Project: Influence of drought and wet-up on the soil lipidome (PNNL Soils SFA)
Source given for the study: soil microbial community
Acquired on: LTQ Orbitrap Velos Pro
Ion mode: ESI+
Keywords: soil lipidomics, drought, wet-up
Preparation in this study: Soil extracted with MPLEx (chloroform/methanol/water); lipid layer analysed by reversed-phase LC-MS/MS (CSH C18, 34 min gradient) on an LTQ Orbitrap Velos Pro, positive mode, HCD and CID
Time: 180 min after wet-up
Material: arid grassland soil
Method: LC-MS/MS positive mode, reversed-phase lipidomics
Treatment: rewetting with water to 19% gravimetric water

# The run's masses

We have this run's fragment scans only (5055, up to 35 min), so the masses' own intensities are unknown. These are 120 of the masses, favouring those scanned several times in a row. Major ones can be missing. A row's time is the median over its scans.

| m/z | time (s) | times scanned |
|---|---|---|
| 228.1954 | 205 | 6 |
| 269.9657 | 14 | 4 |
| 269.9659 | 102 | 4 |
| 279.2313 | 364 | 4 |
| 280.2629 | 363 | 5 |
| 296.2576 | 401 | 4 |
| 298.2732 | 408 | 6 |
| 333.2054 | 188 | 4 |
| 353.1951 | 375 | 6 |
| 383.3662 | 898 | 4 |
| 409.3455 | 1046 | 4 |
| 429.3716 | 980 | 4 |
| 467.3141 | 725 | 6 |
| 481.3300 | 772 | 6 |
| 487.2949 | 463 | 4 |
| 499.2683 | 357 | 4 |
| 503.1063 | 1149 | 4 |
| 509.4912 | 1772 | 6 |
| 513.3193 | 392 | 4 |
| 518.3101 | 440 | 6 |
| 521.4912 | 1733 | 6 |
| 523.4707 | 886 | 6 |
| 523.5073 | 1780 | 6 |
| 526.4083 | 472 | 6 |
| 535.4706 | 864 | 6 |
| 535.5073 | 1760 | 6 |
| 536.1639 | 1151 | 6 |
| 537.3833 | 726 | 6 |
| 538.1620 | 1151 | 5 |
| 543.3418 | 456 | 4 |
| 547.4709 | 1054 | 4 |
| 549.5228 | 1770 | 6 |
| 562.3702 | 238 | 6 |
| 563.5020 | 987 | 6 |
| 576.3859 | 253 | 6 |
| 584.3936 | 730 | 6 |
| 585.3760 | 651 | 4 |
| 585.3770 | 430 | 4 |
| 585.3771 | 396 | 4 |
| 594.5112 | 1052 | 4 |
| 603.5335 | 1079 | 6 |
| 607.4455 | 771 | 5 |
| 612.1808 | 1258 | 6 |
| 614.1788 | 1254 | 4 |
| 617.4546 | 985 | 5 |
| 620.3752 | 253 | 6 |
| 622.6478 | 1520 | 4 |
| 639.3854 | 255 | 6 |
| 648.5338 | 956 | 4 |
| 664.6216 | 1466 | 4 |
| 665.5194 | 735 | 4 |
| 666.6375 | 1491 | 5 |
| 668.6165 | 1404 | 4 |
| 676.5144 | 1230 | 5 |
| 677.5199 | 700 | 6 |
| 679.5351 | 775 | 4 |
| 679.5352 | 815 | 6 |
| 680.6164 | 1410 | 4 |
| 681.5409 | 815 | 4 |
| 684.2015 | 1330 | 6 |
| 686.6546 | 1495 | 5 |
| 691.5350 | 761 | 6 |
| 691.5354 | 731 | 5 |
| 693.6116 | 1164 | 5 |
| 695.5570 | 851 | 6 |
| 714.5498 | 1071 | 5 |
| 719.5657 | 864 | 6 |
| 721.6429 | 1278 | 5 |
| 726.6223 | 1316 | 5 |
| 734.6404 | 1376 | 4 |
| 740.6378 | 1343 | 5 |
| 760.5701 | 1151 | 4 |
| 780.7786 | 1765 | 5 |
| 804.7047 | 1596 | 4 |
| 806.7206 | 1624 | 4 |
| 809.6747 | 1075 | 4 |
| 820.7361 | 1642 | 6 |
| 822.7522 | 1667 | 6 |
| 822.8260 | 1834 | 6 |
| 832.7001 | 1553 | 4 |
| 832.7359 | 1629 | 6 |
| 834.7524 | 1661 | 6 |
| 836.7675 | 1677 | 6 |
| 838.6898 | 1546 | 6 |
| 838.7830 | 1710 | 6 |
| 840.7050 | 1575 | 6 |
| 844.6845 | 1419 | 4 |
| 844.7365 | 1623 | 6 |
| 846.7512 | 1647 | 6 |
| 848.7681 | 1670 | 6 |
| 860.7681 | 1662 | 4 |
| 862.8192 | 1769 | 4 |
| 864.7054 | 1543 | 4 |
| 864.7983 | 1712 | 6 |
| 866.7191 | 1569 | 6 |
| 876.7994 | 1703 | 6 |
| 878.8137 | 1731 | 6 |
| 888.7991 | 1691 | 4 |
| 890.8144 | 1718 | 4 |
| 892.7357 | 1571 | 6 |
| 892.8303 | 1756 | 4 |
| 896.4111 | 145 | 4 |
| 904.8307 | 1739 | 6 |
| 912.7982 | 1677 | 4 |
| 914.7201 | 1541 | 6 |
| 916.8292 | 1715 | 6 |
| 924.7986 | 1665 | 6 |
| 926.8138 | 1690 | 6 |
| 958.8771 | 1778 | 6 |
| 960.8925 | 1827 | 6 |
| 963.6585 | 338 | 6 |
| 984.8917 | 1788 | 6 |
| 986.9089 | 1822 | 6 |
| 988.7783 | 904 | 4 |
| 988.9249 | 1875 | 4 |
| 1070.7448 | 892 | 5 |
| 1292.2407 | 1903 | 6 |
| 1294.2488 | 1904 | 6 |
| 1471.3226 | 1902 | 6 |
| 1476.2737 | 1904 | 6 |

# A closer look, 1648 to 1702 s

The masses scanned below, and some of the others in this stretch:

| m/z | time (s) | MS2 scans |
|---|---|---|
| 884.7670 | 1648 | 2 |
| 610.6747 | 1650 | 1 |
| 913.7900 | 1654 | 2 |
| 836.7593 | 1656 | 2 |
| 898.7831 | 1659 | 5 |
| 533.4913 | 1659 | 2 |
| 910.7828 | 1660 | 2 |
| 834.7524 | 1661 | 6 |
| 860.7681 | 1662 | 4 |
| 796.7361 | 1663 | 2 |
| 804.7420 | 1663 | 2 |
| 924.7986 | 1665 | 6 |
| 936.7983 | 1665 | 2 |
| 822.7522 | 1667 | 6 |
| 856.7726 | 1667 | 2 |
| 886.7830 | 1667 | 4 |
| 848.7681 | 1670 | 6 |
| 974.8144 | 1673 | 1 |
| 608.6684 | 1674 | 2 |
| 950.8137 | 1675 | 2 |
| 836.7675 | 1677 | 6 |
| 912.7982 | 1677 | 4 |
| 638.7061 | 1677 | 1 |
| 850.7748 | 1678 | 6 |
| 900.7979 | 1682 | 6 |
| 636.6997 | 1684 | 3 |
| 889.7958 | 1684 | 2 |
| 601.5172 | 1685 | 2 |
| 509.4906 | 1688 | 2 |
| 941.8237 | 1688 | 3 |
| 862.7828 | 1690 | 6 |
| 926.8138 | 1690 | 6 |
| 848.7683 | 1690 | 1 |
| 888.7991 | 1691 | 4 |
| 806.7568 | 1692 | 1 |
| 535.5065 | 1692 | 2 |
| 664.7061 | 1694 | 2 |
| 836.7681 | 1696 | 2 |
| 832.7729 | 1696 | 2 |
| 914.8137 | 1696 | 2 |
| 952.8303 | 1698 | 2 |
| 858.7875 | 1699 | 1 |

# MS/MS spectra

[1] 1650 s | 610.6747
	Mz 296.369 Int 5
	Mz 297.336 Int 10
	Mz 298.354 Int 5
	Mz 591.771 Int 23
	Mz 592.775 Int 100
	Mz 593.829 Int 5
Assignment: Likely inorganic or metal-containing ion.

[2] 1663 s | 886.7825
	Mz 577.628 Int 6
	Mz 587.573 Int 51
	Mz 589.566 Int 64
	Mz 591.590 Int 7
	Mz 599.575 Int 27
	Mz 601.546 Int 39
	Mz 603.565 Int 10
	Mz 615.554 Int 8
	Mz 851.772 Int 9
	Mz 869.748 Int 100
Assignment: Tentative composition C56H104NO6+. This scan alone may not settle the call.

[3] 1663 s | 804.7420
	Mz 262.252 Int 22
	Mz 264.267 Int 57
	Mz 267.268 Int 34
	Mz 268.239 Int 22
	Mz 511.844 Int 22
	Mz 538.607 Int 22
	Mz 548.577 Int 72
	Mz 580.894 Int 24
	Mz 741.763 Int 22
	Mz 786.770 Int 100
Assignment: Tentative composition C51H98NO5+.

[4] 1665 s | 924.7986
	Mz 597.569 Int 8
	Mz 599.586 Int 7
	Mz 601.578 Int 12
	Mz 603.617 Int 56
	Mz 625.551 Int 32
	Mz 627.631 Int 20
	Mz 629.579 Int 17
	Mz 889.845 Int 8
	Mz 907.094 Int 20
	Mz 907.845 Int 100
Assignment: Tentative composition C59H106NO6+.

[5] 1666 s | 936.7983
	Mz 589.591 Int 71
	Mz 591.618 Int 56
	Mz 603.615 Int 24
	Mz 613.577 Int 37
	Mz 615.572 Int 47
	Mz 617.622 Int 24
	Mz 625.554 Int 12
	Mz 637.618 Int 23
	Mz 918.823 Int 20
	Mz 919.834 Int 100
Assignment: Tentative composition C60H106NO6+.

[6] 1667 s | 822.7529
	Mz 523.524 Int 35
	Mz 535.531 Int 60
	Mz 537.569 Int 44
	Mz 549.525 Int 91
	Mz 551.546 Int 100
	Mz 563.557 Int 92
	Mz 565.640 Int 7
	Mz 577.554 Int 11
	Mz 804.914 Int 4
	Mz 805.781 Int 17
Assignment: Composition C51H100NO6+; not identified further. This scan alone may not settle the call.

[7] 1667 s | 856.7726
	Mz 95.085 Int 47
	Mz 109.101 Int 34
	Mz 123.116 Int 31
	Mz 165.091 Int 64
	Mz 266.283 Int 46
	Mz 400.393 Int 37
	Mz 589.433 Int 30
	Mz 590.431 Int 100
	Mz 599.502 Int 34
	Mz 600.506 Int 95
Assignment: Tentative composition C55H102NO5+. This scan alone may not settle the call.

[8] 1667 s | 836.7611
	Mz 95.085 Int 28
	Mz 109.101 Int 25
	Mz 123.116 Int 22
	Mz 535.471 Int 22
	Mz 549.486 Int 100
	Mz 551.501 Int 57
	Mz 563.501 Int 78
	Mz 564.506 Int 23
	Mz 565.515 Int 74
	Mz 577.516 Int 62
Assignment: Low-mass fragments fit 123.116 C9H15+, 109.101 C8H13+, 95.085 C7H11+.

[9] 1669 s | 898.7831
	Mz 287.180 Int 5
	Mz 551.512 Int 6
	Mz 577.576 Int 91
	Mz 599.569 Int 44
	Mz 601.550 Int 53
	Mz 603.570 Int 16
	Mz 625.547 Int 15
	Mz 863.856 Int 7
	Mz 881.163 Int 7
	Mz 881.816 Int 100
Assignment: Tentative composition C57H104NO6+.

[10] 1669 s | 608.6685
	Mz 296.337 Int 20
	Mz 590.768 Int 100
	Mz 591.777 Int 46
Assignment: Likely inorganic or metal-containing ion.

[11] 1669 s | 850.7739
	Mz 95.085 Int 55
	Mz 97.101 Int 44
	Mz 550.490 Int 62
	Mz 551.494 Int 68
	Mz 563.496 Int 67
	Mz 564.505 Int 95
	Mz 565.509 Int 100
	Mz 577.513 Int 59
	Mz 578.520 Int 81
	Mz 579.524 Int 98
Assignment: Composition C53H102NO6+; not identified further. The selected precursor is its M+2 isotope peak.

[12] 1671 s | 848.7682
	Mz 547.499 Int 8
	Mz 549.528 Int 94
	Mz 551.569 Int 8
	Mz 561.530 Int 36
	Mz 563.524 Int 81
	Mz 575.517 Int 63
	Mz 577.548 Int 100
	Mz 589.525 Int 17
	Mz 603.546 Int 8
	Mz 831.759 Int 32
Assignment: Tentative composition C53H102NO6+.

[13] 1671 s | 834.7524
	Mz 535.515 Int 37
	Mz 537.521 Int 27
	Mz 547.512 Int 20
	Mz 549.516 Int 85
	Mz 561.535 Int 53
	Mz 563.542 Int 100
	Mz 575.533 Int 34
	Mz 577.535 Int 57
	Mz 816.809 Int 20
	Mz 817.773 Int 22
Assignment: Tentative composition C52H100NO6+.

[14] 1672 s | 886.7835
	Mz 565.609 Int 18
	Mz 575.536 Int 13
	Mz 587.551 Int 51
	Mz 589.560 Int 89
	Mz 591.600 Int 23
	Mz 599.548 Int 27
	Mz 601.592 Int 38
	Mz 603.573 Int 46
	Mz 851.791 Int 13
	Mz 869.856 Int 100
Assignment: Tentative composition C56H104NO6+.

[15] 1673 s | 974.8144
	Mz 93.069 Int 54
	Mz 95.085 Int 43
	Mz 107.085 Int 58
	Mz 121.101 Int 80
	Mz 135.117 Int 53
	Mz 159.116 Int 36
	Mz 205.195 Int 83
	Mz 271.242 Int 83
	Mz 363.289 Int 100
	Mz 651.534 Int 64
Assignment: triacylglycerol; TG 60:9; C63H104O6; [M+NH4]+.
Peak formulas, by exact mass: 93.069 = C7H9+; 95.085 = C7H11+; 107.085 = C8H11+; 121.101 = C9H13+; 135.117 = C10H15+; 159.116 = C12H15+; 205.195 = C15H25+; 271.242 = C20H31+; 363.289 = C23H39O3+; 651.534 = C43H71O4+

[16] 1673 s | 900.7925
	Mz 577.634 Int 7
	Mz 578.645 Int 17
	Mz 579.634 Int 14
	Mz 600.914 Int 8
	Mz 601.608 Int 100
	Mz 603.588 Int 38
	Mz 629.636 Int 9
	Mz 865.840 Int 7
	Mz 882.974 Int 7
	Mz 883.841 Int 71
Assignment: Tentative composition C57H104NO6+. The selected precursor is its M+2 isotope peak.

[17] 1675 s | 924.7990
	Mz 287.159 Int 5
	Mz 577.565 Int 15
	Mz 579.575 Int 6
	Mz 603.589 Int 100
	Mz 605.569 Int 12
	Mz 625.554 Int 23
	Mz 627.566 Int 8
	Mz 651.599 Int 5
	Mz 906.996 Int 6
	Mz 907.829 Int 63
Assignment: Composition C59H106NO6+; not identified further. This scan alone may not settle the call.

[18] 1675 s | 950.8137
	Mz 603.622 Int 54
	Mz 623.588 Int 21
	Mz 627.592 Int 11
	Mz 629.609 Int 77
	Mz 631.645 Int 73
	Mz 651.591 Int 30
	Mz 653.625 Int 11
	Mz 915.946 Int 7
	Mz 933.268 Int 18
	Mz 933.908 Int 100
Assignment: Tentative composition C61H108NO6+.

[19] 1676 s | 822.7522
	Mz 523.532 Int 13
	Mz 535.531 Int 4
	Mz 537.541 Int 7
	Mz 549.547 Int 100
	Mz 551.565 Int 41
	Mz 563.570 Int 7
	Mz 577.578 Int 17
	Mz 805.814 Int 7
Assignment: Tentative composition C51H100NO6+. This scan alone may not settle the call.

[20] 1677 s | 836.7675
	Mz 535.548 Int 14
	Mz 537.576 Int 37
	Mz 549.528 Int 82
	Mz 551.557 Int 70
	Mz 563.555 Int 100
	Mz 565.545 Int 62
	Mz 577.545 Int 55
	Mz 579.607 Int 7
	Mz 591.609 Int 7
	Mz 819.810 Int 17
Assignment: Composition C52H102NO6+; not identified further. This scan alone may not settle the call.

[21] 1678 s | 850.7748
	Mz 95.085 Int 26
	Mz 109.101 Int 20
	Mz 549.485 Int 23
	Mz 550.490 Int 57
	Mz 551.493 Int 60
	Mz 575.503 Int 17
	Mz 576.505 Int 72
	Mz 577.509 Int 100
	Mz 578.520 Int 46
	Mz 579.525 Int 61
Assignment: Composition C53H102NO6+; not identified further. The selected precursor is its M+2 isotope peak.

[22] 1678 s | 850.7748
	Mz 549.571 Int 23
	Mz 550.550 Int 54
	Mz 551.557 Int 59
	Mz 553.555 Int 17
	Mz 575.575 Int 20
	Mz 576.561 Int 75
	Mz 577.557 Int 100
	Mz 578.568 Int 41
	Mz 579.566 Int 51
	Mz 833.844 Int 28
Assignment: Tentative composition C53H102NO6+. The selected precursor is its M+2 isotope peak.

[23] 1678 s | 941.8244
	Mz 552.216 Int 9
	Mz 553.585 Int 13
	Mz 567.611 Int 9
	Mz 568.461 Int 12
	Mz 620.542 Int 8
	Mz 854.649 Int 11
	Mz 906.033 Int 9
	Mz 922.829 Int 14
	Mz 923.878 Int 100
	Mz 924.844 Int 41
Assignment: Tentative composition C59H109N2O6+. Another ion of the same compound would help confirm this.

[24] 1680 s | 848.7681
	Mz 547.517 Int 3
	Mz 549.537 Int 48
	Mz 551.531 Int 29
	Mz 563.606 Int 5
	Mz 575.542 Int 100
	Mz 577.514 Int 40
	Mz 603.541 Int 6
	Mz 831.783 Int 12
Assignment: Tentative composition C53H102NO6+.

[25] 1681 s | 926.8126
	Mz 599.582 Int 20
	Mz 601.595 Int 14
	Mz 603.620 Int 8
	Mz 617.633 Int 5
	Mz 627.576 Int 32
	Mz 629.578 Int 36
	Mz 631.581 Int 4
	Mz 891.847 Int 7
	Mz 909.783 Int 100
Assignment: Tentative composition C59H108NO6+. This scan alone may not settle the call.

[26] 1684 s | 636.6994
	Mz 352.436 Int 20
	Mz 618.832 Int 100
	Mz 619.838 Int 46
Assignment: Likely inorganic or metal-containing ion.

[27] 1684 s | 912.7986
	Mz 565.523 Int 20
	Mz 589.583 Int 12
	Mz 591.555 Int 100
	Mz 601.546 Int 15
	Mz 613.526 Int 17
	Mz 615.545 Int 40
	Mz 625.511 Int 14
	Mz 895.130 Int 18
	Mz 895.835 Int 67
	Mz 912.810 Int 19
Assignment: Composition C58H106NO6+; not identified further.

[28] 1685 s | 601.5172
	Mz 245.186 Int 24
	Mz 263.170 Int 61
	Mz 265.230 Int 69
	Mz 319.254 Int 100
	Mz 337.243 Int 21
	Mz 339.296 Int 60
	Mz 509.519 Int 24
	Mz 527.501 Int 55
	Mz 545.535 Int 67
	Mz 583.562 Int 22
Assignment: Tentative composition C39H69O4+. This scan alone may not settle the call. Much of the strong signal is not assigned to this ion.

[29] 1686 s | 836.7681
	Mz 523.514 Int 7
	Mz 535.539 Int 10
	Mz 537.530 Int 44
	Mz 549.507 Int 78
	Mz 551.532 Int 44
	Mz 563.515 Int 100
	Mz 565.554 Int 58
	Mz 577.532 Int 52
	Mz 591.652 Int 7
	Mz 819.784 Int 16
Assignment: Composition C52H102NO6+; not identified further. This scan alone may not settle the call.

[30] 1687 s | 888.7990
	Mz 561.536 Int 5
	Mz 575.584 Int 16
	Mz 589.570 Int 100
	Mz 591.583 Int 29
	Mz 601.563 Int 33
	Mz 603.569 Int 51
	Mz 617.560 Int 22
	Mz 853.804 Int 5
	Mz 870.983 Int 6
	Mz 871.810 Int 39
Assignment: Composition C56H106NO6+; not identified further. This scan alone may not settle the call.

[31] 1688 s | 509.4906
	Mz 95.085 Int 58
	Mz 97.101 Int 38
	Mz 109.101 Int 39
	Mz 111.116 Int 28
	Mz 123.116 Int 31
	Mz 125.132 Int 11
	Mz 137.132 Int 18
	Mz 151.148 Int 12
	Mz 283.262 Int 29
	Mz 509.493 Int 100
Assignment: Tentative composition C33H65O3+.
Peak formulas, by exact mass: 95.085 = C7H11+; 97.101 = C7H13+; 109.101 = C8H13+; 111.116 = C8H15+; 123.116 = C9H15+; 125.132 = C9H17+; 137.132 = C10H17+; 151.148 = C11H19+; 283.262 = C18H35O2+; 509.493 = precursor

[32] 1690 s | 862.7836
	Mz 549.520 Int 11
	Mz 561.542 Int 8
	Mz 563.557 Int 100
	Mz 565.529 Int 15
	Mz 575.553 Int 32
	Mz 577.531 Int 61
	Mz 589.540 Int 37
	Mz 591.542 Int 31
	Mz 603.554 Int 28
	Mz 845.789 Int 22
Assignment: Composition C54H104NO6+; not identified further. This scan alone may not settle the call.

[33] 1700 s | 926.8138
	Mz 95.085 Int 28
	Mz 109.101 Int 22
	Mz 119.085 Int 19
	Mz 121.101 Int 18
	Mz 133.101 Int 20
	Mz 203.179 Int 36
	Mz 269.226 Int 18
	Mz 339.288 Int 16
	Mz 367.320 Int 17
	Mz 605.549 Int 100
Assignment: C59H108NO6+; most likely C59H104O6 as [M+NH4]+. No structure assigned. Likely class: Glycerolipids.
Peak formulas, by exact mass: 95.085 = C7H11+; 109.101 = C8H13+; 119.085 = C9H11+; 121.101 = C9H13+; 133.101 = C10H13+; 203.179 = C15H23+; 269.226 = C20H29+; 339.288 = C21H39O3+; 367.320 = C23H43O3+; 605.549 = C39H73O4+

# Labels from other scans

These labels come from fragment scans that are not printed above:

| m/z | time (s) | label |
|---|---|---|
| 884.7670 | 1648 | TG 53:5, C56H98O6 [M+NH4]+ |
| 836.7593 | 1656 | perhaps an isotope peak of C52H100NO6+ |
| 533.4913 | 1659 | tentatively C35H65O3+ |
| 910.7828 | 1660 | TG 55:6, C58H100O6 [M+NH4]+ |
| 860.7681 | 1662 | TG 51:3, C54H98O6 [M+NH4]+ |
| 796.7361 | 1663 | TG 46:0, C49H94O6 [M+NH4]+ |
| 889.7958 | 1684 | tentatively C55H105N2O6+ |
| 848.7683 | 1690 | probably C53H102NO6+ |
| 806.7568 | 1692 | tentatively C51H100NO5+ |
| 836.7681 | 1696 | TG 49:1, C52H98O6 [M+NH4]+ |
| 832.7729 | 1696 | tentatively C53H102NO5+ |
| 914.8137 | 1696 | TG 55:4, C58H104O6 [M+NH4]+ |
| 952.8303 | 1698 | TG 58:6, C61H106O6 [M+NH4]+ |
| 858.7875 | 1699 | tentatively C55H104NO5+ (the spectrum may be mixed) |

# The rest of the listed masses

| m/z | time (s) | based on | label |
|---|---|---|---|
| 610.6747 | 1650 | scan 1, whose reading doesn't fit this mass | not assigned |
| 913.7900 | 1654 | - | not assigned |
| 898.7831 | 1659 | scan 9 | tentatively C57H104NO6+ |
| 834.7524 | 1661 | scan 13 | tentatively C52H100NO6+ |
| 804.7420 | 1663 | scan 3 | tentatively C51H98NO5+ |
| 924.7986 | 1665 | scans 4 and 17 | tentatively C59H106NO6+ |
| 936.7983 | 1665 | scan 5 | tentatively C60H106NO6+ |
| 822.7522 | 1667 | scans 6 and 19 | probably C51H100NO6+ |
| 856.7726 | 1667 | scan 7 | tentatively C55H102NO5+ |
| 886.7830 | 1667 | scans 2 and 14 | tentatively C56H104NO6+ |
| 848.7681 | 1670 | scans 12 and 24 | tentatively C53H102NO6+ |
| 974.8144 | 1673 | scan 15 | TG 60:9, C63H104O6 [M+NH4]+ |
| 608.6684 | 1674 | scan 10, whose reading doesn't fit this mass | not assigned |
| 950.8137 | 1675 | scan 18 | tentatively C61H108NO6+ |
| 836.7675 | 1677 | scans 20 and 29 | probably C52H102NO6+ |
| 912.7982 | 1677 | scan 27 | probably C58H106NO6+ |
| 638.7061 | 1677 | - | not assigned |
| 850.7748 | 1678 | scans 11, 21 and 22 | perhaps an isotope peak of C53H102NO6+ |
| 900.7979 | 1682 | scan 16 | perhaps an isotope peak of C57H104NO6+ |
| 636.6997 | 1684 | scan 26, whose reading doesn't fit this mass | not assigned |
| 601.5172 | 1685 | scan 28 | tentatively C39H69O4+ (the spectrum may be mixed) |
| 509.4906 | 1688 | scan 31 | tentatively C33H65O3+ |
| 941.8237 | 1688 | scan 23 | tentatively C59H109N2O6+ |
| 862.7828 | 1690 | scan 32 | probably C54H104NO6+ |
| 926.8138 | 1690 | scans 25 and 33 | probably C59H104O6 [M+NH4]+ |
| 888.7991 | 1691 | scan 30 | probably C56H106NO6+ |
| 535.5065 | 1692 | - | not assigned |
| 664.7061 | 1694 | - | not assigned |